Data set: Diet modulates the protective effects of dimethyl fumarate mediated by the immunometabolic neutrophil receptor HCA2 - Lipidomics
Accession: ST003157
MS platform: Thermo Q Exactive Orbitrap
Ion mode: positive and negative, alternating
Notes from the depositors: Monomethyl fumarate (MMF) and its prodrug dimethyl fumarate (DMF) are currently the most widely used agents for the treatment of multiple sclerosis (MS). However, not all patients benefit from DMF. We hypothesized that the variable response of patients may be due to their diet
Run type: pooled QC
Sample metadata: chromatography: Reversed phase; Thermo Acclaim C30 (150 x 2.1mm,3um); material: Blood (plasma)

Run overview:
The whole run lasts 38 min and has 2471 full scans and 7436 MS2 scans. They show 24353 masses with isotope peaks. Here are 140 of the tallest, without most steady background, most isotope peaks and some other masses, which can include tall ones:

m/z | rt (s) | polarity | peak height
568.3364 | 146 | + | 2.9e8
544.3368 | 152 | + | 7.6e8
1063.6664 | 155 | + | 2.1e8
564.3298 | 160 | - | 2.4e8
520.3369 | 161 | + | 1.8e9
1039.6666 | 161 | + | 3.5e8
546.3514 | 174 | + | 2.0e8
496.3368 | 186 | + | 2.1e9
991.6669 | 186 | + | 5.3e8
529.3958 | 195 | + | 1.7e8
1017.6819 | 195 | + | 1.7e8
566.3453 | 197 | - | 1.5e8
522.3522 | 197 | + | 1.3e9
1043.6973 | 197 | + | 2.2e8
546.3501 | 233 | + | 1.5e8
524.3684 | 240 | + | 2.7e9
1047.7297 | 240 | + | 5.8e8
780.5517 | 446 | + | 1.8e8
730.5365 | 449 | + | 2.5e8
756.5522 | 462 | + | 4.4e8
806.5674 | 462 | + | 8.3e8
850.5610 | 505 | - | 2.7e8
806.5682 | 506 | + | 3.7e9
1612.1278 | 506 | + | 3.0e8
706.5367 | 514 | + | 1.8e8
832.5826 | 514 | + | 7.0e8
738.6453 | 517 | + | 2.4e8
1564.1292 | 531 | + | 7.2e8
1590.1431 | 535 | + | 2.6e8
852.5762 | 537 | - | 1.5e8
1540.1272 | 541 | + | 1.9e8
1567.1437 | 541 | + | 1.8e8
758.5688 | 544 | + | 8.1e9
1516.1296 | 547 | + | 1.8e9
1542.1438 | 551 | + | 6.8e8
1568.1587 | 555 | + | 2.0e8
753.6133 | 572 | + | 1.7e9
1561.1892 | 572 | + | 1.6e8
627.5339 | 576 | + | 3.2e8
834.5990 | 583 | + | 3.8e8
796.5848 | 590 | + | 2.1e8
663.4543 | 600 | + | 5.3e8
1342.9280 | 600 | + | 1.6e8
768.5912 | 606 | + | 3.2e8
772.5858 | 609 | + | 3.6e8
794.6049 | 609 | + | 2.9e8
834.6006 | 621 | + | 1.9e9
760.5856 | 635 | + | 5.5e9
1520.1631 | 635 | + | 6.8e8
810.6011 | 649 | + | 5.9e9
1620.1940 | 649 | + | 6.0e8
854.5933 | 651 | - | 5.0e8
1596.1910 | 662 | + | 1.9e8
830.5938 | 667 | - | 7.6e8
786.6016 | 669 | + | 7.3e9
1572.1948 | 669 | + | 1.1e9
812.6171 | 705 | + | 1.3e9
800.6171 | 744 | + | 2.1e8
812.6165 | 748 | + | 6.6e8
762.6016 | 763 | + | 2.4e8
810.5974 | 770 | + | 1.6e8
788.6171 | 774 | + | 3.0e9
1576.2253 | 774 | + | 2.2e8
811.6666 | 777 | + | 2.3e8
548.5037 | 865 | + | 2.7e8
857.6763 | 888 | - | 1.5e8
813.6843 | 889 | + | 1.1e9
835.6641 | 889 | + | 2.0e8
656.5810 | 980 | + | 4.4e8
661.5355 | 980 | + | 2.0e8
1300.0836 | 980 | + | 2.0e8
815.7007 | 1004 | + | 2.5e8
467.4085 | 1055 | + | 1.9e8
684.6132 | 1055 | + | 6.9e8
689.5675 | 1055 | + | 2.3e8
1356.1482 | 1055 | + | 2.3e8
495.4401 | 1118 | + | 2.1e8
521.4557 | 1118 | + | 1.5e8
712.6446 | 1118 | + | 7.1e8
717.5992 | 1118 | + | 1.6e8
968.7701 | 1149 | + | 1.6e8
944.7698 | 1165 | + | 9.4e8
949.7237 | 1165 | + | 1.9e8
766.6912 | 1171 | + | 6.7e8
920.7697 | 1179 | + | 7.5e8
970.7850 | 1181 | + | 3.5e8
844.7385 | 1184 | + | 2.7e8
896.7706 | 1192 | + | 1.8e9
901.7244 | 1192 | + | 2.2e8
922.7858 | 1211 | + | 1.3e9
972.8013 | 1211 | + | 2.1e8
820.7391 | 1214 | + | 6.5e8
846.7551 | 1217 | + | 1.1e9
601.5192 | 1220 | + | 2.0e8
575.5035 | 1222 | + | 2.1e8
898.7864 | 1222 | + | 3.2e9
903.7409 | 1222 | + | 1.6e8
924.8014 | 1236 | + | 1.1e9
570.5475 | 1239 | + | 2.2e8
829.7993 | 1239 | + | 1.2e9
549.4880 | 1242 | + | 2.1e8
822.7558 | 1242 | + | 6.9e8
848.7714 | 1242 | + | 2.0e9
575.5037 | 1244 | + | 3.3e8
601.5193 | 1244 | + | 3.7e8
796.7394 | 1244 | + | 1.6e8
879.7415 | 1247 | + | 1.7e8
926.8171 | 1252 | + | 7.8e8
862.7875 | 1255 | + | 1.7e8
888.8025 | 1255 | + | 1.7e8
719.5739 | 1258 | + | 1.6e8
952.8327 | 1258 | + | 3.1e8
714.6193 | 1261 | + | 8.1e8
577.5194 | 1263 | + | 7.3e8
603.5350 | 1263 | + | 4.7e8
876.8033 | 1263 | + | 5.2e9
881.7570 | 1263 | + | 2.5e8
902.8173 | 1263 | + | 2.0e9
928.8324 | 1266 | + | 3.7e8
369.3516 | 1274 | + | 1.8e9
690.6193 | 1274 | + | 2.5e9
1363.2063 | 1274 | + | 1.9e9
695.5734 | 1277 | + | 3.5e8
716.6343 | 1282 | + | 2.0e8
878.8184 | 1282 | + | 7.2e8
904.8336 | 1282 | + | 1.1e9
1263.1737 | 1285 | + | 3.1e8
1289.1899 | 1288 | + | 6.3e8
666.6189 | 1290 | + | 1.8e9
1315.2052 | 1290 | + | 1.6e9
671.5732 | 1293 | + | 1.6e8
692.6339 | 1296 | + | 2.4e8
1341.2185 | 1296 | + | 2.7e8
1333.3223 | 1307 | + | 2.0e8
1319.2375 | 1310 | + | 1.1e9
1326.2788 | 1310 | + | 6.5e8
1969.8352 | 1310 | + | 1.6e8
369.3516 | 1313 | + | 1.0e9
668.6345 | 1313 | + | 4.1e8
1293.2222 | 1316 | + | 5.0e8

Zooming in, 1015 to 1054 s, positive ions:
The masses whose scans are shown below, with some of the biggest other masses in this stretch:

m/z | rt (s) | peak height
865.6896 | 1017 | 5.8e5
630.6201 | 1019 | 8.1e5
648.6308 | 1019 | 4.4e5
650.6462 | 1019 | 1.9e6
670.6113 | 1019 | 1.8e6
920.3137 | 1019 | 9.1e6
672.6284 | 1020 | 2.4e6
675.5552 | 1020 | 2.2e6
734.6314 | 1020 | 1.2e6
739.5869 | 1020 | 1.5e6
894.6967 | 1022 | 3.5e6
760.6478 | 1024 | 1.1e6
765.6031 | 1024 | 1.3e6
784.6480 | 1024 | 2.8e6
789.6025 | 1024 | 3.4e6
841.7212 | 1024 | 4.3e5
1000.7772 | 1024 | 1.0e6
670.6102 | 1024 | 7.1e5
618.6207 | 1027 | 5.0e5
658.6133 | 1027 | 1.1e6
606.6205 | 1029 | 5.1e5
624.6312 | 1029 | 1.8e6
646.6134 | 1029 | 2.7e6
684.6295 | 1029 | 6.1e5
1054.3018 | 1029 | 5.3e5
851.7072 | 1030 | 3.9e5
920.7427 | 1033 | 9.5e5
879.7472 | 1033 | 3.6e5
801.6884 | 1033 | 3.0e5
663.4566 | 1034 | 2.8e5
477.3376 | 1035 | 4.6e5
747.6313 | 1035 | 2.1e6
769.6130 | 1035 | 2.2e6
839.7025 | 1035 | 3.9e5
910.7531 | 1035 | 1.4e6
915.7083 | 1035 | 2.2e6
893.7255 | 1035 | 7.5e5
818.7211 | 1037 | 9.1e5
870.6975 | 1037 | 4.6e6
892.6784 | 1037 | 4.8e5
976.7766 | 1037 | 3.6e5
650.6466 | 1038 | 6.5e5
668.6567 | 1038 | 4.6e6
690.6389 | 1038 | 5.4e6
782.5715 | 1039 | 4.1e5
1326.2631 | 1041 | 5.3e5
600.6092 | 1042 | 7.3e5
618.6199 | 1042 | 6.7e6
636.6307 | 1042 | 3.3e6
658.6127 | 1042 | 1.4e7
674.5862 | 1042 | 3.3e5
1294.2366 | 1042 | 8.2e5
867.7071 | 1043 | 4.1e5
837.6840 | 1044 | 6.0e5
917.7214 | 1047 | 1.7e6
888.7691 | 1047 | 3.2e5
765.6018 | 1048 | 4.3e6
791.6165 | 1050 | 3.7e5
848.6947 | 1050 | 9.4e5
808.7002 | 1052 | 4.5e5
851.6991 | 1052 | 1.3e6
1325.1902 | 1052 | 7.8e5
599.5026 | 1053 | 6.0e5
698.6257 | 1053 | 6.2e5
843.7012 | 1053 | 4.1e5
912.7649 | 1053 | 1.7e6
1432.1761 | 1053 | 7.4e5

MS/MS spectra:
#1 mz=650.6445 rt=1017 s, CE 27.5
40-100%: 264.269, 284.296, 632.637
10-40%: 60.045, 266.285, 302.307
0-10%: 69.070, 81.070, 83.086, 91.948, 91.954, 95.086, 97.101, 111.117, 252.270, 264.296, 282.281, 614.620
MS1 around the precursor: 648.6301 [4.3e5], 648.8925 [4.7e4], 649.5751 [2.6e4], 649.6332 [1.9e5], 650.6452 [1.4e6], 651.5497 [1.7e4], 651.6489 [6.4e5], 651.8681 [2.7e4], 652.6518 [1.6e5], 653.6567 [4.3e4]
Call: Fragments are those of a ceramide. Mass fits Cer 18:1;O2/24:0, C42H83NO3, as [M+H]+.
Peak formulas, by exact mass:
60.045 C2H6NO+
69.070 C5H9+
81.070 C6H9+
83.086 C6H11+
95.086 C7H11+
97.101 C7H13+
252.270 C17H34N+
264.269 C18H34N+
266.285 C18H36N+
282.281 C18H36NO+
284.296 C18H38NO+
302.307 C18H40NO2+
632.637 C42H82NO2+ (H2O lost)

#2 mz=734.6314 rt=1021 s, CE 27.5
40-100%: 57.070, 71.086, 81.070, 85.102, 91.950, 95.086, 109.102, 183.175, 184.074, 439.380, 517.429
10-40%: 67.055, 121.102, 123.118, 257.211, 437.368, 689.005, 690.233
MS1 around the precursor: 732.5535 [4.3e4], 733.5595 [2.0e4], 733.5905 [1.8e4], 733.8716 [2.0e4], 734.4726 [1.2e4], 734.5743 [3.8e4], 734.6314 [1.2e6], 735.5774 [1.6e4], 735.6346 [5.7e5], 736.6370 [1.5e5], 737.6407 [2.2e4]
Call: [M+NH4]+ of TG 42:3, C45H80O6 (rule-based lipid annotation).
Peak formulas, by exact mass:
57.070 C4H9+
67.055 C5H7+
71.086 C5H11+
81.070 C6H9+
85.102 C6H13+
95.086 C7H11+
109.102 C8H13+
121.102 C9H13+
123.118 C9H15+
183.175 C12H23O+
257.211 C15H29O3+
439.380 C27H51O4+
517.429 C33H57O4+

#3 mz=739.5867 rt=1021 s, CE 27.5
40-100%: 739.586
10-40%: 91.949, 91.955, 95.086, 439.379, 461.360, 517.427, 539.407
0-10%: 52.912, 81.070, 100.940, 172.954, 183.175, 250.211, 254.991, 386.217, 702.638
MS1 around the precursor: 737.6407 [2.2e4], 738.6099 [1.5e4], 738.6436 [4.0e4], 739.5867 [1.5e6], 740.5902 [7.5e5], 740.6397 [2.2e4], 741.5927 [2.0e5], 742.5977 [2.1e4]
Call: Appears at about the same time as scan 2, and together they fit one molecule, C45H80O6, as [M+NH4]+ there and [M+Na]+ here. That would make the ion C45H80NaO6+.
Peak formulas, by exact mass:
81.070 C6H9+
95.086 C7H11+
183.175 C12H23O+
461.360 C27H50NaO4+
539.407 C33H56NaO4+
739.586 C45H80NaO6+ precursor

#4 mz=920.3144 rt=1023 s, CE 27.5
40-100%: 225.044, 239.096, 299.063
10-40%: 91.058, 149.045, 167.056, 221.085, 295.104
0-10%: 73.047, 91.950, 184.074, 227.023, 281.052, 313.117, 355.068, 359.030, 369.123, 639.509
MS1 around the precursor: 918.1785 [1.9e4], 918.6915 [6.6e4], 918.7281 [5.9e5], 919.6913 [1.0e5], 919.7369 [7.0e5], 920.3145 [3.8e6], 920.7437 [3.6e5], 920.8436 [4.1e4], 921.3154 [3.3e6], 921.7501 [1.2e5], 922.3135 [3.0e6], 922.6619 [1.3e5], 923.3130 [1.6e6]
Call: Likely siloxane background ion. (p = 0.95)

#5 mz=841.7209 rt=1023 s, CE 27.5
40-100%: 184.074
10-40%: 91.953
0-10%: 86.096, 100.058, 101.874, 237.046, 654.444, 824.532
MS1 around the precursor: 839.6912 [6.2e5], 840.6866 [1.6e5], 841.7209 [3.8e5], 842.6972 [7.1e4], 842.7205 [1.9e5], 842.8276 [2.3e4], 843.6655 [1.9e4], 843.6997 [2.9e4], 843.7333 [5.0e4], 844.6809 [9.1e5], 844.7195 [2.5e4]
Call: Likely formula C49H97N2O6P ([M+H]+, ion C49H98N2O6P+). (p = 0.71).
Peak formulas, by exact mass:
86.096 C5H12N+
184.074 C5H15NO4P+

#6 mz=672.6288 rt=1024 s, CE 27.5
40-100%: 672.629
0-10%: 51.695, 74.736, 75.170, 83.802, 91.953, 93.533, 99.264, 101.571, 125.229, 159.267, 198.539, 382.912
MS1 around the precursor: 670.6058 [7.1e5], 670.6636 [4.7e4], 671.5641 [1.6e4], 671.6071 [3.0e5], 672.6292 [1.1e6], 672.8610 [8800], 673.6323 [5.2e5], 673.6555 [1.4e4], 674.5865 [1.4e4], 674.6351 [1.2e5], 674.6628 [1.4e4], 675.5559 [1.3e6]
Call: Comes out with scan 1, and the two masses fit one molecule, C42H83NO3, as [M+H]+ there and [M+Na]+ here. That would make the ion C42H83NNaO3+.

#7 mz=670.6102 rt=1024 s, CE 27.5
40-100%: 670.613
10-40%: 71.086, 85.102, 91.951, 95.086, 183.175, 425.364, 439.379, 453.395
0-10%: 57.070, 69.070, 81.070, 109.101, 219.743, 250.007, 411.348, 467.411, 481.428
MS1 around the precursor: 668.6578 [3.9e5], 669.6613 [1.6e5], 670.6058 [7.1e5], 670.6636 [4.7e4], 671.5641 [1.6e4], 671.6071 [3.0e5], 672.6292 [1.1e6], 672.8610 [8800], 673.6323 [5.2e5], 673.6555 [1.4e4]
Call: Probably Cer 42:2;O2, C42H81NO3, as [M+Na]+. This ion alone may not settle the call. (p = 0.75).
Peak formulas, by exact mass:
57.070 C4H9+
69.070 C5H9+
71.086 C5H11+
81.070 C6H9+
85.102 C6H13+
95.086 C7H11+
109.101 C8H13+
183.175 C12H23O+
670.613 C42H81NNaO3+ precursor

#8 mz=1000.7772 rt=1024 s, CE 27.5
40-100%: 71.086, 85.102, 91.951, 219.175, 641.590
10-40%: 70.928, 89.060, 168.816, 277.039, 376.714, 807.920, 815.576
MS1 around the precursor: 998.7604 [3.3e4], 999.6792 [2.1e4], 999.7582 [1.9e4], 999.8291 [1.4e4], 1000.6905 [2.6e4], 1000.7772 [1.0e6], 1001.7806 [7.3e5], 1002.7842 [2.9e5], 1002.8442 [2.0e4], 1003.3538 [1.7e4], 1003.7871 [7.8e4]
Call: Small ions: 89.060 C4H9O2+, 85.102 C6H13+, 71.086 C5H11+. Formula: undetermined. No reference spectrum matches.

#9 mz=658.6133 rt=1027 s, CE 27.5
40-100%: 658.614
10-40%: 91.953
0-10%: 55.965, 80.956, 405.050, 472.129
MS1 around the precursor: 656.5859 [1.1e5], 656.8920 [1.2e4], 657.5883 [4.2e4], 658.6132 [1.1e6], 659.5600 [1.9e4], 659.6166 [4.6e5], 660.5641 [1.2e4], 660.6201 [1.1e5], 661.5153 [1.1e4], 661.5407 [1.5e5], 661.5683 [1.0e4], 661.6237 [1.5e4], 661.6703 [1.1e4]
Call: Likely inorganic or metal-containing ion. (p = 0.65)

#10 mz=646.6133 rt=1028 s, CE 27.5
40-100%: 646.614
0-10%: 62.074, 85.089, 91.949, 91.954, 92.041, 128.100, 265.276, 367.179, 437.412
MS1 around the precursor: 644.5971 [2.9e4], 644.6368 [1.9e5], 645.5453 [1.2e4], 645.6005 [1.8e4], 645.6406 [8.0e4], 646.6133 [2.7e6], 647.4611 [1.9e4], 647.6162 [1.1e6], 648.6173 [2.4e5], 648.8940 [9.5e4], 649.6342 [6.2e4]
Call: Ion formula C40H81NNaO3+; adduct and structure open. This ion alone may not settle the call.

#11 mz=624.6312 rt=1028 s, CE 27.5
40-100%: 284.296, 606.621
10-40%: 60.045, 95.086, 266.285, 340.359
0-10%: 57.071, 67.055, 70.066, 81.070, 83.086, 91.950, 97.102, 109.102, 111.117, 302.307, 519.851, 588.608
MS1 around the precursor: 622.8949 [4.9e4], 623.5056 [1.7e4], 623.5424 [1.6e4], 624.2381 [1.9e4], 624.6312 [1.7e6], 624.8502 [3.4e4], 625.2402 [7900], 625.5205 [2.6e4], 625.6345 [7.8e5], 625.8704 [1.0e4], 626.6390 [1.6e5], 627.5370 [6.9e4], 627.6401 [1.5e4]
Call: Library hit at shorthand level: Cer 40:0;O2 | C40H81NO3 | [M+H]+. Belongs to ceramide.
Peak formulas, by exact mass:
95.086 C7H11+
97.102 C7H13+
109.102 C8H13+
111.117 C8H15+
266.285 C18H36N+
284.296 C18H38NO+
302.307 C18H40NO2+
340.359 C22H46NO+
588.608 C40H78NO+ (2 H2O lost)
606.621 C40H80NO2+ (H2O lost)

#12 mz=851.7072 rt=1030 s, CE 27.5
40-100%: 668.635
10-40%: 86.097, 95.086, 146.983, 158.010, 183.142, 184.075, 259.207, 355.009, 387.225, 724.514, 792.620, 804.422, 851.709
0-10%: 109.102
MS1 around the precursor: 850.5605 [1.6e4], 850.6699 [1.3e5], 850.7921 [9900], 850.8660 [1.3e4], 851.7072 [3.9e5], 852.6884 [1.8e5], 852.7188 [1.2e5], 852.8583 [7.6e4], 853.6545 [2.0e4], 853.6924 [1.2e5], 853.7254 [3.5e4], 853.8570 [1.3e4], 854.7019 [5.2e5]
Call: Small ions: 109.102 C8H13+, 95.086 C7H11+, 86.097 C5H12N+. Formula: undetermined. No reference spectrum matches.

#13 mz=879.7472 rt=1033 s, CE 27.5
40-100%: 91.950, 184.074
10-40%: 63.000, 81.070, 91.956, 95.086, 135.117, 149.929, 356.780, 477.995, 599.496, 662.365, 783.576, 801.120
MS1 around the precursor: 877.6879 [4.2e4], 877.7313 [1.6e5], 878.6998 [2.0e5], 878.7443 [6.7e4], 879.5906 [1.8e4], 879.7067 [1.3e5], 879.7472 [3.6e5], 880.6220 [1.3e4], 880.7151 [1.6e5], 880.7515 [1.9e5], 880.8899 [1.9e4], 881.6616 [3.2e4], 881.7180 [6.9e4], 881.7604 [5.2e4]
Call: Small ions: 135.117 C10H15+, 95.086 C7H11+, 81.070 C6H9+. Formula: undetermined. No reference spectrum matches.

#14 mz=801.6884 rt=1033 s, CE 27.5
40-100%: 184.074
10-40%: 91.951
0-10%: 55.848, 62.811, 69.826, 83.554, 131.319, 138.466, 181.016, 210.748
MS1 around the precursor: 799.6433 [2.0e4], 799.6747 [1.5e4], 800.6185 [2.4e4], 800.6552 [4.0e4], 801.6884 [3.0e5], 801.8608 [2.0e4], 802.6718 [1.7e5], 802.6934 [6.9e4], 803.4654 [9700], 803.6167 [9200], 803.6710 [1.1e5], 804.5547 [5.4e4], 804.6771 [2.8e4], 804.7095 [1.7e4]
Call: Best ion formula, uncertain: C46H94N2O6P+. (p = 0.57).
Peak formulas, by exact mass:
184.074 C5H15NO4P+

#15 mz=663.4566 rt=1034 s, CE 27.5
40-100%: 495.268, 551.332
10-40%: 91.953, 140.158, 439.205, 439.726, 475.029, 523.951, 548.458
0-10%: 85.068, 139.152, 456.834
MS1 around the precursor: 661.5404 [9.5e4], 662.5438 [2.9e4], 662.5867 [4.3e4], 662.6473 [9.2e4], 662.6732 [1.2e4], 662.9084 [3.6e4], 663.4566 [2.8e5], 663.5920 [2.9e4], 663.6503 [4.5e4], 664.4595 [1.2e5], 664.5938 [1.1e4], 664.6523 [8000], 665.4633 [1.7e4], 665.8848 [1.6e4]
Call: Tentatively Tris(2,4-di-tert-butylphenyl)phosphate, CC(C)(C)c1ccc(OP(=O)(Oc2ccc(C(C)(C)C)cc2C(C)(C)C)Oc2ccc(C(C)(C)C)cc2C(C)(C)C)c(C(C)(C)C)c1 (C42H63O4P, [M+H]+). A better scan would help confirm this. (p = 0.64).
Candidates for C42H63O4P [M+H]+, with the chance of each:
0.64 Tris(2,4-di-tert-butylphenyl)phosphate, CC(C)(C)c1ccc(OP(=O)(Oc2ccc(C(C)(C)C)cc2C(C)(C)C)Oc2ccc(C(C)(C)C)cc2C(C)(C)C)c(C(C)(C)C)c1
0.06 tris(3,5-ditert-butylphenyl) phosphate, CC(C)(C)c1cc(OP(=O)(Oc2cc(C(C)(C)C)cc(C(C)(C)C)c2)Oc2cc(C(C)(C)C)cc(C(C)(C)C)c2)cc(C(C)(C)C)c1
0.30 other
Peak formulas, by exact mass:
439.205 C26H32O4P+
495.268 C30H40O4P+ (C12H24 lost)
551.332 C34H48O4P+ (C8H16 lost)

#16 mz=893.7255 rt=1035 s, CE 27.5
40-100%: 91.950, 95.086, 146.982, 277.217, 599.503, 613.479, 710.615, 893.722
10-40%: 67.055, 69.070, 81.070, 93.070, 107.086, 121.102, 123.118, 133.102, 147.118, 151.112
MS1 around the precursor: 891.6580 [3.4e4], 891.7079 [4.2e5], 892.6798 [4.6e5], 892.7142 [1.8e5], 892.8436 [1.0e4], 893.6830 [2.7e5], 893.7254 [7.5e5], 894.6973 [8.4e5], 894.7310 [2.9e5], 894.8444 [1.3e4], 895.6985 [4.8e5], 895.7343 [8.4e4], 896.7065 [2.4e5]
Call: Small ions: 147.118 C11H15+, 133.102 C10H13+, 123.118 C9H15+, 121.102 C9H13+, 107.086 C8H11+, 95.086 C7H11+, 93.070 C7H9+, 81.070 C6H9+, 69.070 C5H9+, 67.055 C5H7+. Formula: undetermined. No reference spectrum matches.

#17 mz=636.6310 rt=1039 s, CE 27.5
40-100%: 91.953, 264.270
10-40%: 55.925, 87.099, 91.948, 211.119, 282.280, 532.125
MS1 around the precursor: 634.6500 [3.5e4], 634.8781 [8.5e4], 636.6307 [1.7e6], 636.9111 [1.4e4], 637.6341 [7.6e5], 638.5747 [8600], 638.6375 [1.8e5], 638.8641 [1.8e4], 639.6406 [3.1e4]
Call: Fragments are those of a ceramide. Mass fits Cer 18:1;O2/23:0, C41H81NO3, as [M+H]+.
Peak formulas, by exact mass:
264.270 C18H34N+
282.280 C18H36NO+

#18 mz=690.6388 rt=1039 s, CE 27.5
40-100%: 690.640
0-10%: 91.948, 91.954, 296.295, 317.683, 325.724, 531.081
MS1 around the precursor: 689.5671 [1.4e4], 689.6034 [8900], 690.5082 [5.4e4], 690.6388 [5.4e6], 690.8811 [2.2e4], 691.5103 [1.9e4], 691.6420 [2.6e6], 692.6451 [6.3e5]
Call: Ion formula C42H85NNaO4+; adduct and structure open. This ion alone may not settle the call.

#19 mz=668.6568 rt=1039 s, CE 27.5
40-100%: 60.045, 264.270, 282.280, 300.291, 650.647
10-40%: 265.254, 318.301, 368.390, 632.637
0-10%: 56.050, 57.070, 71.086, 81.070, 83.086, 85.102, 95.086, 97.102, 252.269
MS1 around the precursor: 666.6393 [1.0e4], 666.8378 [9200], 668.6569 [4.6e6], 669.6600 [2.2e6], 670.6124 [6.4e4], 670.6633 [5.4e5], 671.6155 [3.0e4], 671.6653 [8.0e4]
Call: A weak lead: Cer 42:0;O3, C42H85NO4, [M+H]+. (p = 0.57).
Peak formulas, by exact mass:
56.050 C3H6N+
57.070 C4H9+
60.045 C2H6NO+
71.086 C5H11+
81.070 C6H9+
83.086 C6H11+
85.102 C6H13+
95.086 C7H11+
97.102 C7H13+
252.269 C17H34N+
264.270 C18H34N+
265.254 C18H33O+
282.280 C18H36NO+
300.291 C18H38NO2+
318.301 C18H40NO3+
368.390 C24H50NO+
632.637 C42H82NO2+ (2 H2O lost)
650.647 C42H84NO3+ (H2O lost)

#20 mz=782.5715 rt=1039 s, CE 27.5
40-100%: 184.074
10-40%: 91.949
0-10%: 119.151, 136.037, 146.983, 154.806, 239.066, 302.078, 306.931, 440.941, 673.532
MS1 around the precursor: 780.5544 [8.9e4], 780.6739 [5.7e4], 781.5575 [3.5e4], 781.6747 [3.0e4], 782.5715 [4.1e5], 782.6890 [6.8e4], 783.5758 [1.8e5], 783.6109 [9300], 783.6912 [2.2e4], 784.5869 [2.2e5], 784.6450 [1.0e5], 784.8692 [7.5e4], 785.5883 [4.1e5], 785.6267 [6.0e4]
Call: Likely formula C44H80NO8P ([M+H]+, ion C44H81NO8P+). (p = 0.80). Likely class: Glycerophospholipids.
Peak formulas, by exact mass:
184.074 C5H15NO4P+
673.532 C42H74O4P+ (C2H7NO4 lost)

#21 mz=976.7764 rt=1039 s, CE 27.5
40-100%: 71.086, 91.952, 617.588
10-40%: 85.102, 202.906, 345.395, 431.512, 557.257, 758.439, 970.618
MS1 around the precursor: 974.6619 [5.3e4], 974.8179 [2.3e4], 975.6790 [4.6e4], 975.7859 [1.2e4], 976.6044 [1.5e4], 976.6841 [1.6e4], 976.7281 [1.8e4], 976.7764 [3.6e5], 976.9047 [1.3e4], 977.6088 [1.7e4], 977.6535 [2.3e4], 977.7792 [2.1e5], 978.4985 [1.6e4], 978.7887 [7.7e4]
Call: Small ions: 85.102 C6H13+, 71.086 C5H11+. Formula: undetermined. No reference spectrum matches.

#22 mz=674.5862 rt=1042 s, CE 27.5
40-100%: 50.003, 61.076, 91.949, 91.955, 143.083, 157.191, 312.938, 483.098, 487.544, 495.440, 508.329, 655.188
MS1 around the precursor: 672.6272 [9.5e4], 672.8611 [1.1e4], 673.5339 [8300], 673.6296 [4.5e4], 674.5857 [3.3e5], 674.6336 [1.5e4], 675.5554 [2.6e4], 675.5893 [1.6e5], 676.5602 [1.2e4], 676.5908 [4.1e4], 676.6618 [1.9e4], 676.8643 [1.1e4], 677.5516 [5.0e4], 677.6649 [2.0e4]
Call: Appears at about the same time as scan 17, and together they fit one molecule, C41H81NO3, as [M+H]+ there and [M+K]+ here. That would make the ion C41H81KNO3+.

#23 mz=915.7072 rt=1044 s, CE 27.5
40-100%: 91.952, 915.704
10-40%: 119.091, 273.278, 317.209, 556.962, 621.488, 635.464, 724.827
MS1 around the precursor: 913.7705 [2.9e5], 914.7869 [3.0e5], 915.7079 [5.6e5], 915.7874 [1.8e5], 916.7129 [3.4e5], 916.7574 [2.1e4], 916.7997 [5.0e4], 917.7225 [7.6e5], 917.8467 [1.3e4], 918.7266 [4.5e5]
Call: Best ion formula, uncertain: C57H96NaO7+. (p = 0.59).
Peak formulas, by exact mass:
273.278 C17H37O2+
317.209 C18H30NaO3+
635.464 C39H64NaO5+
915.704 C57H96NaO7+ precursor

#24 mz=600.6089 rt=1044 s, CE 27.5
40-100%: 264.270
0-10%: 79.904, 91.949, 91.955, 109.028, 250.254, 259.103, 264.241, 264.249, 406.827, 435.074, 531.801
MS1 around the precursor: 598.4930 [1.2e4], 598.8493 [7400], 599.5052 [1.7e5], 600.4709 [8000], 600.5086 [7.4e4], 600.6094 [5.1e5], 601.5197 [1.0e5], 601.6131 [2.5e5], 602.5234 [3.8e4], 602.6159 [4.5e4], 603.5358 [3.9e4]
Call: Best ion formula, uncertain: C41H78NO+. This ion alone may not settle the call. (p = 0.77).
Peak formulas, by exact mass:
250.254 C17H32N+
264.270 C18H34N+

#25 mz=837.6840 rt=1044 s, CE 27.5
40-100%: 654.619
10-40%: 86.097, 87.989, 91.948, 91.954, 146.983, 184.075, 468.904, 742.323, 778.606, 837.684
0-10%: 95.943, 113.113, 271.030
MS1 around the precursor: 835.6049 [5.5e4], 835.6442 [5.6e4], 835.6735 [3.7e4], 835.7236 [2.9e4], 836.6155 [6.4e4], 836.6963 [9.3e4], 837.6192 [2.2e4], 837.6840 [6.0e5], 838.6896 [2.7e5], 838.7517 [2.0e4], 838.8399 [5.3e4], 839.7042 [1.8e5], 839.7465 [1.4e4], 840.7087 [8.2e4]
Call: Probably SM 42:1;O2, C47H95N2O6P, as [M+Na]+. (p = 0.80).
Peak formulas, by exact mass:
86.097 C5H12N+
146.983 C2H5NaO4P+
184.075 C12H10NO+
778.606 C44H86NNaO6P+ (C3H9N lost)
837.684 C47H95N2NaO6P+ precursor

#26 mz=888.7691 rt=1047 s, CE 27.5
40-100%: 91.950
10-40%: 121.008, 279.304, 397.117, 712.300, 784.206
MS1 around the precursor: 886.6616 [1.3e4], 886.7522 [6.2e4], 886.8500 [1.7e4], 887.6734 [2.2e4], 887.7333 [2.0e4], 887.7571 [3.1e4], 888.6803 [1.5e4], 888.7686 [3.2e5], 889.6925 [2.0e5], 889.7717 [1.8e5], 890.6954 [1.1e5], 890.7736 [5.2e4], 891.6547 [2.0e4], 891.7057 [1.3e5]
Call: Best ion formula, uncertain: C55H102NO7+. This ion alone may not settle the call. Much of the strong signal is not assigned to this ion.

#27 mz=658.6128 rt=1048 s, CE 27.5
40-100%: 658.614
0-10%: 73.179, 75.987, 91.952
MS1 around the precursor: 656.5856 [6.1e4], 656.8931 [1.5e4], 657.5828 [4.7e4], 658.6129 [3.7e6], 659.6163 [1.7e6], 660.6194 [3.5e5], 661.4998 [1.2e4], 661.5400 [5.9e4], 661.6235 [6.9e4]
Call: Comes out with scan 17, and together they fit one molecule, C41H81NO3, as [M+H]+ there and [M+Na]+ here. The ion is then C41H81NNaO3+.

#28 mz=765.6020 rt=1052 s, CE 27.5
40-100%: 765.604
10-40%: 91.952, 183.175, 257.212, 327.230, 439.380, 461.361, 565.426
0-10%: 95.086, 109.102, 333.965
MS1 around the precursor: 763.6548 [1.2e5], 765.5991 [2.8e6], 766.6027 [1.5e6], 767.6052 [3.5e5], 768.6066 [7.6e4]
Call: Best ion formula, uncertain: C47H82NaO6+.
Peak formulas, by exact mass:
95.086 C7H11+
109.102 C8H13+
183.175 C12H23O+
257.212 C15H29O3+
327.230 C20H32NaO2+
461.361 C27H50NaO4+
565.426 C35H58NaO4+
765.604 C47H82NaO6+ precursor

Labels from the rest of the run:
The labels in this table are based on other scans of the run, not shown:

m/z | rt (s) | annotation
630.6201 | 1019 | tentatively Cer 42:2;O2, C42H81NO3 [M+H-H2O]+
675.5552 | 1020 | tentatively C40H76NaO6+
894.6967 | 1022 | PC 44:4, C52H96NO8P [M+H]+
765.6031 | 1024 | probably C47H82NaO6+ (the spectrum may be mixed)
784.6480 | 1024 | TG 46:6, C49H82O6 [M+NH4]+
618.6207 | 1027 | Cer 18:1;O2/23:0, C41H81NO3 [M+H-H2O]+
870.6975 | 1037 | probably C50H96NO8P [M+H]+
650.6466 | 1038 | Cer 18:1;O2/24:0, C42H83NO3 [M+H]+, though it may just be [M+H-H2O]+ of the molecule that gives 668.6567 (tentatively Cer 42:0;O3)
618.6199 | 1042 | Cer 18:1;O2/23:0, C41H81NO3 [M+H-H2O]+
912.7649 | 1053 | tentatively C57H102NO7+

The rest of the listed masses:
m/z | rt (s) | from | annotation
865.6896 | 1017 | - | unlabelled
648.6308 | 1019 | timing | probably [M+H]+ of the molecule that gives 630.6201 (tentatively Cer 42:2;O2)
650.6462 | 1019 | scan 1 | Cer 18:1;O2/24:0, C42H83NO3 [M+H]+
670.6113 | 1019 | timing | probably [M+Na]+ of the molecule that gives 630.6201 (tentatively Cer 42:2;O2)
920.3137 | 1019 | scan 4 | probably a siloxane background ion
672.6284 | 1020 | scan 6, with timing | probably [M+Na]+ of the molecule that gives 650.6462 (Cer 18:1;O2/24:0)
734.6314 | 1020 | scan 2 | TG 42:3, C45H80O6 [M+NH4]+
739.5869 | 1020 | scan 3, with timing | probably [M+Na]+ of the molecule that gives 734.6314 (TG 42:3)
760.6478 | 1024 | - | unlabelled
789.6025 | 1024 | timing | probably [M+Na]+ of the molecule that gives 784.6480 (TG 46:6)
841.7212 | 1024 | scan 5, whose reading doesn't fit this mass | unlabelled
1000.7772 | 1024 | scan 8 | unlabelled
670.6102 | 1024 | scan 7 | likely Cer 42:2;O2, C42H81NO3 [M+Na]+
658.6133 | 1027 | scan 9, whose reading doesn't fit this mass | unlabelled
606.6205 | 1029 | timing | probably [M+H-H2O]+ of the molecule that gives 624.6312 (putatively Cer 40:0;O2)
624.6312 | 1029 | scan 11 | putatively Cer 40:0;O2, C40H81NO3 [M+H]+
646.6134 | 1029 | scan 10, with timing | probably [M+Na]+ of the molecule that gives 624.6312 (putatively Cer 40:0;O2)
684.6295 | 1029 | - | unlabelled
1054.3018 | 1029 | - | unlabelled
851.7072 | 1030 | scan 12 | unlabelled
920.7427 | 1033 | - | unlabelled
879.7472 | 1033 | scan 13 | unlabelled
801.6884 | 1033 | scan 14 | tentatively C46H94N2O6P+
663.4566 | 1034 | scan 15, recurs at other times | tentatively Tris(2,4-di-tert-butylphenyl)phosphate, C42H63O4P [M+H]+, usually a lab contaminant (perhaps background, or a peak's tail)
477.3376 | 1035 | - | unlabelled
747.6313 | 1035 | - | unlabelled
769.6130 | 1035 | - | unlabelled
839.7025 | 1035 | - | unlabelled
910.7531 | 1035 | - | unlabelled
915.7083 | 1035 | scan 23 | tentatively C57H96NaO7+
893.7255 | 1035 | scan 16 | unlabelled
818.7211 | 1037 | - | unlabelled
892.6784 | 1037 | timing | probably [M+Na]+ of the molecule that gives 870.6975 (C50H96NO8P)
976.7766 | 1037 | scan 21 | unlabelled
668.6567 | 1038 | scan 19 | tentatively Cer 42:0;O3, C42H85NO4 [M+H]+
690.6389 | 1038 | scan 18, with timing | probably [M+Na]+ of the molecule that gives 668.6567 (tentatively Cer 42:0;O3)
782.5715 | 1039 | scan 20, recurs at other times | probably C44H80NO8P [M+H]+ (perhaps background, or a peak's tail)
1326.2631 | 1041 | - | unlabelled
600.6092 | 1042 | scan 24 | tentatively C41H78NO+
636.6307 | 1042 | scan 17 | Cer 18:1;O2/23:0, C41H81NO3 [M+H]+
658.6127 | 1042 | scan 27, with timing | probably [M+Na]+ of the molecule that gives 636.6307 (Cer 18:1;O2/23:0)
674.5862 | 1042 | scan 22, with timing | probably [M+K]+ of the molecule that gives 636.6307 (Cer 18:1;O2/23:0)
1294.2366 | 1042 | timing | probably [2M+Na]+ of the molecule that gives 636.6307 (Cer 18:1;O2/23:0)
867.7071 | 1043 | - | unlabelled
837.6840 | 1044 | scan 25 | likely SM 42:1;O2, C47H95N2O6P [M+Na]+
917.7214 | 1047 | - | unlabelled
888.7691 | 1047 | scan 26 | tentatively C55H102NO7+ (the spectrum may be mixed)
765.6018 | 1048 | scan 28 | tentatively C47H82NaO6+
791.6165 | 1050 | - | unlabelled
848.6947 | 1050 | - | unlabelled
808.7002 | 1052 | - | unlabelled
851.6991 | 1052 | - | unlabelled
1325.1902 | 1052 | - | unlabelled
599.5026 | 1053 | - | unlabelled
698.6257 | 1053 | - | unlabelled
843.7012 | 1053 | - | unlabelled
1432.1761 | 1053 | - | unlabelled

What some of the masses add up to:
- At 1019 s, 2 masses probably come from one molecule, Cer 18:1;O2/24:0 (C42H83NO3): 650.6462 [M+H]+ and 672.6284 [M+Na]+.
- At 1019 s, 3 masses probably come from one molecule, tentatively Cer 42:2;O2 (C42H81NO3): 630.6201 [M+H-H2O]+, 648.6308 [M+H]+ and 670.6113 [M+Na]+.
- At 1020 s, 2 masses probably come from one molecule, TG 42:3 (C45H80O6): 734.6314 [M+NH4]+ and 739.5869 [M+Na]+.
- At 1024 s, 2 masses probably come from one molecule, TG 46:6 (C49H82O6): 784.6480 [M+NH4]+ and 789.6025 [M+Na]+.
- At 1029 s, 3 masses probably come from one molecule, putatively Cer 40:0;O2 (C40H81NO3): 624.6312 [M+H]+, 646.6134 [M+Na]+ and 606.6205 [M+H-H2O]+.
- At 1037 s, 2 masses probably come from one molecule, C50H96NO8P: 870.6975 [M+H]+ and 892.6784 [M+Na]+.
- At 1038 s, 2 masses probably come from one molecule, tentatively Cer 42:0;O3 (C42H85NO4): 668.6567 [M+H]+ and 690.6389 [M+Na]+.
- At 1042 s, 4 masses probably come from one molecule, Cer 18:1;O2/23:0 (C41H81NO3): 636.6307 [M+H]+, 658.6127 [M+Na]+, 674.5862 [M+K]+ and 1294.2366 [2M+Na]+.